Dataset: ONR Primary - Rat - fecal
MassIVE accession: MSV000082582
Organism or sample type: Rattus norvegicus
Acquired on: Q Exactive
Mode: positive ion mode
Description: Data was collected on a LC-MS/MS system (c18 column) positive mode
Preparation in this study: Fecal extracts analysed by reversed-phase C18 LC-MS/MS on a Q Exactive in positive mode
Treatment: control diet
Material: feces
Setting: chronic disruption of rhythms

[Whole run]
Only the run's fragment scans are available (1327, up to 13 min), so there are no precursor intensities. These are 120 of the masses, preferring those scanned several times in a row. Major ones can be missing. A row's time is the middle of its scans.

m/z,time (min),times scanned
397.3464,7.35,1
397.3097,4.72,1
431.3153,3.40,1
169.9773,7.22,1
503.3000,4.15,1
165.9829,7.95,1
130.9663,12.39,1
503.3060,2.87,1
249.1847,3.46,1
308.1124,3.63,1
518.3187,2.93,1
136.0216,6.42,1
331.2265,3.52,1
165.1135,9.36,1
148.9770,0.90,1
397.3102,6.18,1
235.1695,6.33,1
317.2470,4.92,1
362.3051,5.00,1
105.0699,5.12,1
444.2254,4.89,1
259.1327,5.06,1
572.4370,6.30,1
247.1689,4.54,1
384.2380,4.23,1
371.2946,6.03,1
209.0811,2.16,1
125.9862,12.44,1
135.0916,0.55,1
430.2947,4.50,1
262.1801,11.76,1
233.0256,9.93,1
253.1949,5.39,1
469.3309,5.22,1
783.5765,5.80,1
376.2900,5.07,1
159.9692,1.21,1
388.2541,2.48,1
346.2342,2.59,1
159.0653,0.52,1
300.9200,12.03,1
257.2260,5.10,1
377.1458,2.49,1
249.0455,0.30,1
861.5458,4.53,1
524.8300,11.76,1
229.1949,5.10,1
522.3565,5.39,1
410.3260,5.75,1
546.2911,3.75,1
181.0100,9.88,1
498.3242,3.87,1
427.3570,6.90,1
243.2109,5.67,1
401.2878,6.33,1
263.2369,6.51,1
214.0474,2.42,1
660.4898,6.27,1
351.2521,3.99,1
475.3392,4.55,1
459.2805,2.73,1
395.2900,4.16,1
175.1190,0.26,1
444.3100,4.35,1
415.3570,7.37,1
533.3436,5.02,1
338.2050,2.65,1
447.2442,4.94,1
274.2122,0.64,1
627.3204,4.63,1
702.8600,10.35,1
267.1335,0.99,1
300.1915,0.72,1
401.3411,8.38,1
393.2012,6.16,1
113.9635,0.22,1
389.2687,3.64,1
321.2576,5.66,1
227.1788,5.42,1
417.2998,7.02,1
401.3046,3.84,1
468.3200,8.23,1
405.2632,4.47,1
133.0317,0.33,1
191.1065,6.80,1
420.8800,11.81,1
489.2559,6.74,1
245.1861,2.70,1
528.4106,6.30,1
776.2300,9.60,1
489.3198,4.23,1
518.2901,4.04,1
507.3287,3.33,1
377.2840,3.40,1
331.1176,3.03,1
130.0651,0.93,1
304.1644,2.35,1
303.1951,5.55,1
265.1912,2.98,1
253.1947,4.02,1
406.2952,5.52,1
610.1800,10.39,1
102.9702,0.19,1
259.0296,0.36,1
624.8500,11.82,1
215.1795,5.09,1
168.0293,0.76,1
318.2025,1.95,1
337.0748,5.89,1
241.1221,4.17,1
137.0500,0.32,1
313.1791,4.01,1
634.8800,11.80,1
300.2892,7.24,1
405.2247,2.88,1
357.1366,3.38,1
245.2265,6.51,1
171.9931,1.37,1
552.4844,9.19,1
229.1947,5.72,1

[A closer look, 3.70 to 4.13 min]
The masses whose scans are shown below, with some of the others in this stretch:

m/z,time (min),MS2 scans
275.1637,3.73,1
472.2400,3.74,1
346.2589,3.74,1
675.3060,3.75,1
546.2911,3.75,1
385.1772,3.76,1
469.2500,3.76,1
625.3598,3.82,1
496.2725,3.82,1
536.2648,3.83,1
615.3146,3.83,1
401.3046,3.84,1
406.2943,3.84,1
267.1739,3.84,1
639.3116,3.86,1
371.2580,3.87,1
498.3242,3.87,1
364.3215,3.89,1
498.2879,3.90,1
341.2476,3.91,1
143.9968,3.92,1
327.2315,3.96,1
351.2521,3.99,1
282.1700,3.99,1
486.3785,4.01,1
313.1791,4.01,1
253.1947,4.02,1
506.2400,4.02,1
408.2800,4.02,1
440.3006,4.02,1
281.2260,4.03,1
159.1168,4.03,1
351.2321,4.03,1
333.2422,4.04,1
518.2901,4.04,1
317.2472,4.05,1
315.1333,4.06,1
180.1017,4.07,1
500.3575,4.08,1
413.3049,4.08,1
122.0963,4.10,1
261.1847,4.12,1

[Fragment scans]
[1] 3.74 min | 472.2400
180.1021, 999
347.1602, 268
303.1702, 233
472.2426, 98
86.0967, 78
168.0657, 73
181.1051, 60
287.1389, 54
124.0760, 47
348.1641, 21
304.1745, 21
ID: Small ions: 168.0657 C8H10NO3+, 86.0967 C5H12N+.

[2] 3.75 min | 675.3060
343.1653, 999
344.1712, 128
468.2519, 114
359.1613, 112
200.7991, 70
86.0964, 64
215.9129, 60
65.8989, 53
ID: Small ions: 86.0964 C5H12N+. Tentative formulas, best first: C41H43N2O7+, score 0.20.

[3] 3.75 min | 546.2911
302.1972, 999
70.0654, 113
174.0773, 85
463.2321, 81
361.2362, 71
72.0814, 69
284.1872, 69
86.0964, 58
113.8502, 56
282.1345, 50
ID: Tentative formulas, best first: C26H44NO11+, score 0.87. If C26H44NO11+: peaks explained: 463.2321 C25H35O8+, 361.2362 C22H33O4+, 302.1972 C15H28NO5+, 284.1872 C15H26NO4+, 282.1345 C14H20NO5+.

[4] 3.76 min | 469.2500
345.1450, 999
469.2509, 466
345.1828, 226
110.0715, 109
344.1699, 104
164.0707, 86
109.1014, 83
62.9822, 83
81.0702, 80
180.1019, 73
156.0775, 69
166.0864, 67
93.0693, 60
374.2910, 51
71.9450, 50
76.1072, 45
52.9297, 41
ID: Small ions: 110.0715 C5H8N3+, 109.1014 C8H13+, 93.0693 C7H9+, 81.0702 C6H9+.

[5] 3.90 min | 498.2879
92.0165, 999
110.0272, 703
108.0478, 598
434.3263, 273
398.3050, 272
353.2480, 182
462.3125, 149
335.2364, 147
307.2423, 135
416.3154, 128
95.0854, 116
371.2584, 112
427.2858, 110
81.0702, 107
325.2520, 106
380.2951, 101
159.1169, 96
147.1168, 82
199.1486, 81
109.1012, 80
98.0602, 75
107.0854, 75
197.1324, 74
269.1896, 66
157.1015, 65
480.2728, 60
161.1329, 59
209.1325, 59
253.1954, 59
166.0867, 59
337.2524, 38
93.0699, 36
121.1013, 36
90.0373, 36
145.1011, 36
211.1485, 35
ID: Tentative composition C26H44NO6S+. Likely class: Steroids and steroid derivatives.
Assigned peaks:
434.3263: C26H44NO4+ loss of O2S
416.3154: C26H42NO3+ loss of H2O3S
398.3050: C26H40NO2+
371.2584: C24H35O3+
353.2480: C24H33O2+
335.2364: C24H31O+
325.2520: C23H33O+
307.2423: C23H31+
269.1896: C19H25O+
253.1954: C19H25+
209.1325: C16H17+
199.1486: C15H19+
197.1324: C15H17+
166.0867: C9H12NO2+
161.1329: C12H17+
159.1169: C12H15+
157.1015: C12H13+
147.1168: C11H15+
110.0272: C2H8NO2S+
109.1012: C8H13+
108.0478: C3H10NOS+
107.0854: C8H11+
98.0602: C5H8NO+
95.0854: C7H11+
92.0165: C2H6NOS+
81.0702: C6H9+

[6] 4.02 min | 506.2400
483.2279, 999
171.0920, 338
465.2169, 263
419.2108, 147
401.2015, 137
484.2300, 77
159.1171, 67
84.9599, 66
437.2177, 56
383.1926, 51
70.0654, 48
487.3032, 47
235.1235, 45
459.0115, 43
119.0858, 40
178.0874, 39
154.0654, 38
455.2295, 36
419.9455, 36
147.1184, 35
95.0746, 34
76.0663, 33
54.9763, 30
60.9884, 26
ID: Small ions: 171.0920 C11H11N2+, 159.1171 C12H15+.

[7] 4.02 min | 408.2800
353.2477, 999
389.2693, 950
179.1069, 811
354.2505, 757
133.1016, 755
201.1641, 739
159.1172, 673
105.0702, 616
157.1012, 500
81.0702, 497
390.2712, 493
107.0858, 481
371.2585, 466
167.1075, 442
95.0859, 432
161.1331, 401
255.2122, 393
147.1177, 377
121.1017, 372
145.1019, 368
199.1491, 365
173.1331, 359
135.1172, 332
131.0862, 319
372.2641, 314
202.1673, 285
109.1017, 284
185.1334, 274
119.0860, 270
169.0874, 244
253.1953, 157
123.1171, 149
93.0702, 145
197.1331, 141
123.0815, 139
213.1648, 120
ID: Mass differences fit H2O to 390.2712. Small ions: 173.1331 C13H17+, 167.1075 C10H15O2+, 161.1331 C12H17+, 159.1172 C12H15+, 157.1012 C12H13+, 147.1177 C11H15+, 145.1019 C11H13+, 135.1172 C10H15+, 133.1016 C10H13+, 131.0862 C10H11+, 123.1171 C9H15+, 121.1017 C9H13+, 119.0860 C9H11+, 109.1017 C8H13+, 107.0858 C8H11+, 105.0702 C8H9+, 95.0859 C7H11+, 93.0702 C7H9+, 81.0702 C6H9+.

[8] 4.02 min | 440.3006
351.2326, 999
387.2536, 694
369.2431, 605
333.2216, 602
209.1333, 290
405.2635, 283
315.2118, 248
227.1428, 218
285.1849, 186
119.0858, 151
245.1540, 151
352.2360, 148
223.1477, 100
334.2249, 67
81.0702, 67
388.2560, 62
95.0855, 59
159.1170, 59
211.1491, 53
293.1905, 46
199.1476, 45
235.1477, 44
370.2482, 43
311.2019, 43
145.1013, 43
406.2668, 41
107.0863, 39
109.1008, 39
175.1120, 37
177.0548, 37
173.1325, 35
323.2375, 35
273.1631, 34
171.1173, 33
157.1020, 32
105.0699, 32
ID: C24H42NO6+; most likely C24H38O6 as [M+NH4]+. No structure assigned. Likely class: Steroids and steroid derivatives.
Assigned peaks:
405.2635: C24H37O5+ loss of H2O + NH3
387.2536: C24H35O4+ loss of 2 H2O + NH3
369.2431: C24H33O3+
351.2326: C24H31O2+
311.2019: C21H27O2+
293.1905: C21H25O+
235.1477: C18H19+
227.1428: C16H19O+
223.1477: C17H19+
211.1491: C16H19+
209.1333: C16H17+
199.1476: C15H19+
159.1170: C12H15+
145.1013: C11H13+
119.0858: C9H11+
95.0855: C7H11+
81.0702: C6H9+
Possible structures for C24H38O6 [M+NH4]+ (probability):
0.15 CC(CCC(=O)O)C1CCC2C3C(=O)C(O)C4CC(O)CCC4(C)C3CC(O)C12C
0.11 CC(CCC(=O)O)C1CCC2C3C(O)CC4CC(O)CCC4(C)C3C(=O)C(O)C12C
0.05 CC(CCC(=O)O)C1CCC2C3C(O)CC4CC(=O)C(O)CC4(C)C3CC(O)C12C
0.69 not listed

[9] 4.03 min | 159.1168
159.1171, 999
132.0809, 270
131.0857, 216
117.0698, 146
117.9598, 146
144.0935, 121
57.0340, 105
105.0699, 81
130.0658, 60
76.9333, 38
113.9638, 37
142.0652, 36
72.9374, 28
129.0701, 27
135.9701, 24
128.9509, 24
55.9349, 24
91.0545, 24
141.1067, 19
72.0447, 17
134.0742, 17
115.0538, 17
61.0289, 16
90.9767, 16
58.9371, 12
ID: Composition C12H15+; not identified further. A better scan would help confirm this.

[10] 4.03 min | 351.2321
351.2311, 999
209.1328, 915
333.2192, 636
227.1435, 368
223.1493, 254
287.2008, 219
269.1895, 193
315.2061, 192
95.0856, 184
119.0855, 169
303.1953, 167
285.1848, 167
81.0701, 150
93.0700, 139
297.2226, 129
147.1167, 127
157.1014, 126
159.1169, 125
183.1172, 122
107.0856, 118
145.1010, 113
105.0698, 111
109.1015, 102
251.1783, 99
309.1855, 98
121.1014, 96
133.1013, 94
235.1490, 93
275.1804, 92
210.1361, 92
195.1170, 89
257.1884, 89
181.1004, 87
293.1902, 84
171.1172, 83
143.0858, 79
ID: Tentative composition C24H31O2+.
Assigned peaks:
351.2311: C24H31O2+ (precursor)
309.1855: C21H25O2+ loss of C3H6
297.2226: C21H29O+ loss of C3H2O
293.1902: C21H25O+ loss of C3H6O
287.2008: C19H27O2+ loss of C5H4
285.1848: C19H25O2+ loss of C5H6
275.1804: C21H23+ loss of C3H8O2
269.1895: C19H25O+ loss of C5H6O
235.1490: C18H19+
227.1435: C16H19O+
223.1493: C17H19+
209.1328: C16H17+
195.1170: C15H15+
183.1172: C14H15+
181.1004: C14H13+
171.1172: C13H15+
159.1169: C12H15+
157.1014: C12H13+
147.1167: C11H15+
145.1010: C11H13+
143.0858: C11H11+
133.1013: C10H13+
121.1014: C9H13+
119.0855: C9H11+
109.1015: C8H13+
107.0856: C8H11+
105.0698: C8H9+
95.0856: C7H11+
93.0700: C7H9+
81.0701: C6H9+
Possible structures for C24H34O4 [M+H-2H2O]+ (probability):
0.14 12alpha-hydroxy-3-oxochola-4,6-dien-24-oate, CC(CCC(=O)O)C1CCC2C3C=CC4=CC(=O)CCC4(C)C3CC(O)C12C
0.86 not listed

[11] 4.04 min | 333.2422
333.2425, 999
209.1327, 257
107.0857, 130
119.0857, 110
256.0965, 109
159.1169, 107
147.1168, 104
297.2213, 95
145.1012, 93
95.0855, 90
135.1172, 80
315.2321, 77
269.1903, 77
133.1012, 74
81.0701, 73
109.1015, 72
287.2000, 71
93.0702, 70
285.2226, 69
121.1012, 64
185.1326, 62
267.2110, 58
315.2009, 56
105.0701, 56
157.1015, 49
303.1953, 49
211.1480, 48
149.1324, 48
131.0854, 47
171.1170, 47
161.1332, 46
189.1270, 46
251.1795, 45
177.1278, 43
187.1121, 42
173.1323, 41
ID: Composition C21H33O3+; not identified further.
Assigned peaks:
333.2425: C21H33O3+ (precursor)
315.2321: C21H31O2+ loss of H2O
303.1953: C19H27O3+ loss of C2H6
297.2213: C21H29O+ loss of 2 H2O
287.2000: C19H27O2+ loss of C2H6O
285.2226: C20H29O+ loss of CH4O2
269.1903: C19H25O+
267.2110: C20H27+
251.1795: C19H23+
189.1270: C13H17O+
187.1121: C13H15O+
185.1326: C14H17+
177.1278: C12H17O+
173.1323: C13H17+
171.1170: C13H15+
161.1332: C12H17+
159.1169: C12H15+
157.1015: C12H13+
149.1324: C11H17+
147.1168: C11H15+
145.1012: C11H13+
135.1172: C10H15+
133.1012: C10H13+
131.0854: C10H11+
121.1012: C9H13+
119.0857: C9H11+
109.1015: C8H13+
107.0857: C8H11+
105.0701: C8H9+
95.0855: C7H11+
93.0702: C7H9+
81.0701: C6H9+

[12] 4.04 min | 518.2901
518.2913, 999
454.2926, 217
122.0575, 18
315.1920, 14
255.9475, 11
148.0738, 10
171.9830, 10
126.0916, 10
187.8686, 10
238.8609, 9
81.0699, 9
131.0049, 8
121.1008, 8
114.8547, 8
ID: Tentative composition C27H45NNaO5S+. A better scan would help confirm this.
Assigned peaks:
518.2913: C27H45NNaO5S+ (precursor)
454.2926: C26H41NNaO4+ loss of CH4OS
315.1920: C18H28NaO3+
148.0738: C7H11NNaO+
126.0916: C7H12NO+
122.0575: C5H9NNaO+
81.0699: C6H9+

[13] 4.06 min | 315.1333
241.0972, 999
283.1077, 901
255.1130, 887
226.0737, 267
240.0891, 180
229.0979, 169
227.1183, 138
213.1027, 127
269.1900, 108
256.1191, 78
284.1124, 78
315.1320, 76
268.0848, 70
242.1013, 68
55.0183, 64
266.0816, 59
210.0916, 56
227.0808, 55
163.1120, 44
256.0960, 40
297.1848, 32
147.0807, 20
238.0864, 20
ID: C17H19N2O4+; most likely C17H18N2O4 as [M+H]+. No structure assigned.
Assigned peaks:
315.1320: C17H19N2O4+ (precursor)
283.1077: C16H15N2O3+ loss of CH4O
266.0816: C16H12NO3+
256.0960: C15H14NO3+ loss of C2H5NO
255.1130: C15H15N2O2+ loss of C2H4O2
241.0972: C14H13N2O2+ loss of C3H6O2
240.0891: C14H12N2O2+•
229.0979: C13H13N2O2+ loss of C4H6O2
227.1183: C14H15N2O+ loss of C3H4O3
227.0808: C13H11N2O2+ loss of C4H8O2
226.0737: C13H10N2O2+•
213.1027: C13H13N2O+
210.0916: C14H12NO+
163.1120: C11H15O+
55.0183: C3H3O+

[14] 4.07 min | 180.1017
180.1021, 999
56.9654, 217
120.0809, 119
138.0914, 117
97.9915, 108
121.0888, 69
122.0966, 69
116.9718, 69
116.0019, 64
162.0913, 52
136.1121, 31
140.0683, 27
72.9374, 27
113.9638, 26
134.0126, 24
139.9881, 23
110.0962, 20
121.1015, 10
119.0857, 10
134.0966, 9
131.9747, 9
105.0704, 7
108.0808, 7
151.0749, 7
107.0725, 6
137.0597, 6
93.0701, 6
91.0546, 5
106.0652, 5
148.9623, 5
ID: Composition C10H14NO2+; not identified further. May be an in-source fragment.

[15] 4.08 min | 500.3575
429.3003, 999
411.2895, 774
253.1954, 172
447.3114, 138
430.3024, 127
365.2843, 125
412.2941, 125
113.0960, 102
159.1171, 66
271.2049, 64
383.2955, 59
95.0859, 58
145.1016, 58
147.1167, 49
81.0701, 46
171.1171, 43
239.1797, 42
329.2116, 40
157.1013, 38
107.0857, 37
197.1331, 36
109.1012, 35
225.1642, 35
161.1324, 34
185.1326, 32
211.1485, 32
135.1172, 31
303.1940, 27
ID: Tentatively CC(CCC(=O)C(O)C(O)CO)C1CCC2C3C(O)CC4CC(O)CCC4(C)C3CC(O)C12C or a related isomer (C27H46O7, [M+NH4]+). Likely class: Steroids and steroid derivatives.
Assigned peaks:
447.3114: C27H43O5+ loss of 2 H2O + NH3
429.3003: C27H41O4+
411.2895: C27H39O3+
383.2955: C26H39O2+
365.2843: C26H37O+
271.2049: C19H27O+
253.1954: C19H25+
239.1797: C18H23+
171.1171: C13H15+
159.1171: C12H15+
147.1167: C11H15+
145.1016: C11H13+
113.0960: C7H13O+
95.0859: C7H11+
81.0701: C6H9+

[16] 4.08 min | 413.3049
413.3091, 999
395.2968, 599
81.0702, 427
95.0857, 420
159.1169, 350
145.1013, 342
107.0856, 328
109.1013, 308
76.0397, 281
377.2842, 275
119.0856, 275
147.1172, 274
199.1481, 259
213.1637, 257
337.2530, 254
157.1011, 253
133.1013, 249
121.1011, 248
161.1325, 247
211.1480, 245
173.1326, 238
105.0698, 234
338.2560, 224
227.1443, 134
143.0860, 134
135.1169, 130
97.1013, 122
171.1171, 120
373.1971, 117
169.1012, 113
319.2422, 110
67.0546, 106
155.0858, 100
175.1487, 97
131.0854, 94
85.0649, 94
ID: Mass differences fit 2 H2O to 377.2842. Small ions: 173.1326 C13H17+, 171.1171 C13H15+, 169.1012 C13H13+, 161.1325 C12H17+, 159.1169 C12H15+, 157.1011 C12H13+, 155.0858 C12H11+, 147.1172 C11H15+, 145.1013 C11H13+, 143.0860 C11H11+, 135.1169 C10H15+, 133.1013 C10H13+, 131.0854 C10H11+, 121.1011 C9H13+, 119.0856 C9H11+, 109.1013 C8H13+, 107.0856 C8H11+, 105.0698 C8H9+, 97.1013 C7H13+, 95.0857 C7H11+, 85.0649 C5H9O+, 81.0702 C6H9+, 76.0397 C2H6NO2+, 67.0546 C5H7+.

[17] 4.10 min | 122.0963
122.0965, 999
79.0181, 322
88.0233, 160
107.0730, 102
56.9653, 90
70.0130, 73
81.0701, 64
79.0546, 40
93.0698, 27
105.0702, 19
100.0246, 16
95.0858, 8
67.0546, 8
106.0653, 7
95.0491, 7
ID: C8H12N+; most likely C8H11N as [M+H]+. No structure assigned.

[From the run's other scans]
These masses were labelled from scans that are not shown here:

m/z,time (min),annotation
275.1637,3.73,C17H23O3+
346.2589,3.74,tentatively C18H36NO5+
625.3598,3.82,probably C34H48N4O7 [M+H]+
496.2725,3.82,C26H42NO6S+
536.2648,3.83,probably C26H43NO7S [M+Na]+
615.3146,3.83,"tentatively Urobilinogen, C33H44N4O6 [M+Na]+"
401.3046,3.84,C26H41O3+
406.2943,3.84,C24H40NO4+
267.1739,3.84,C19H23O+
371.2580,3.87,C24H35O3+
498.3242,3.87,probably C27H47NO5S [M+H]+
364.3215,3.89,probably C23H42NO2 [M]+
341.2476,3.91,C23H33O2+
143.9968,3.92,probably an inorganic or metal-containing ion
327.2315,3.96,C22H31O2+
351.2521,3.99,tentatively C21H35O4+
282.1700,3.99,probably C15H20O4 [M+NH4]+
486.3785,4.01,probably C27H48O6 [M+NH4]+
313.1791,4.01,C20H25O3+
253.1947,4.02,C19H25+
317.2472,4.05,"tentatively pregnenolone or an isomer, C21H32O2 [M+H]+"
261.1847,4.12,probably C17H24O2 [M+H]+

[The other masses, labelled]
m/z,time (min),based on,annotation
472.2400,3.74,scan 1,not assigned
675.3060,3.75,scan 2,not assigned
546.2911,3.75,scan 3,not assigned
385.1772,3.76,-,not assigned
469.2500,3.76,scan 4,not assigned
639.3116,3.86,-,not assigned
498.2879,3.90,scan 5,tentatively C26H44NO6S+
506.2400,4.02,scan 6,not assigned
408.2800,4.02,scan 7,not assigned
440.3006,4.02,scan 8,probably C24H38O6 [M+NH4]+
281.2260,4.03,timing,probably [M+H-2H2O]+ of the molecule that gives 317.2472 (tentatively pregnenolone or an isomer)
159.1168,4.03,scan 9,probably C12H15+
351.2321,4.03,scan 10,tentatively C24H31O2+
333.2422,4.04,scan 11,C21H33O3+
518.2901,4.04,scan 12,tentatively C27H45NNaO5S+
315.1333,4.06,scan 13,probably C17H18N2O4 [M+H]+
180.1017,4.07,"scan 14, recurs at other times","probably C10H14NO2+ (perhaps background, or a peak's tail)"
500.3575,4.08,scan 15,"tentatively CC(CCC(=O)C(O)C(O)CO)C1CCC2C3C(O)CC4CC(O)CCC4(C)C3CC(O)C12C or an isomer, C27H46O7 [M+NH4]+"
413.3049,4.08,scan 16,not assigned
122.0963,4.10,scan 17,probably C8H11N [M+H]+

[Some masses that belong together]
- At 4.05 min, 2 masses probably come from one molecule, tentatively pregnenolone or an isomer (C21H32O2): 317.2472 [M+H]+ and 281.2260 [M+H-2H2O]+.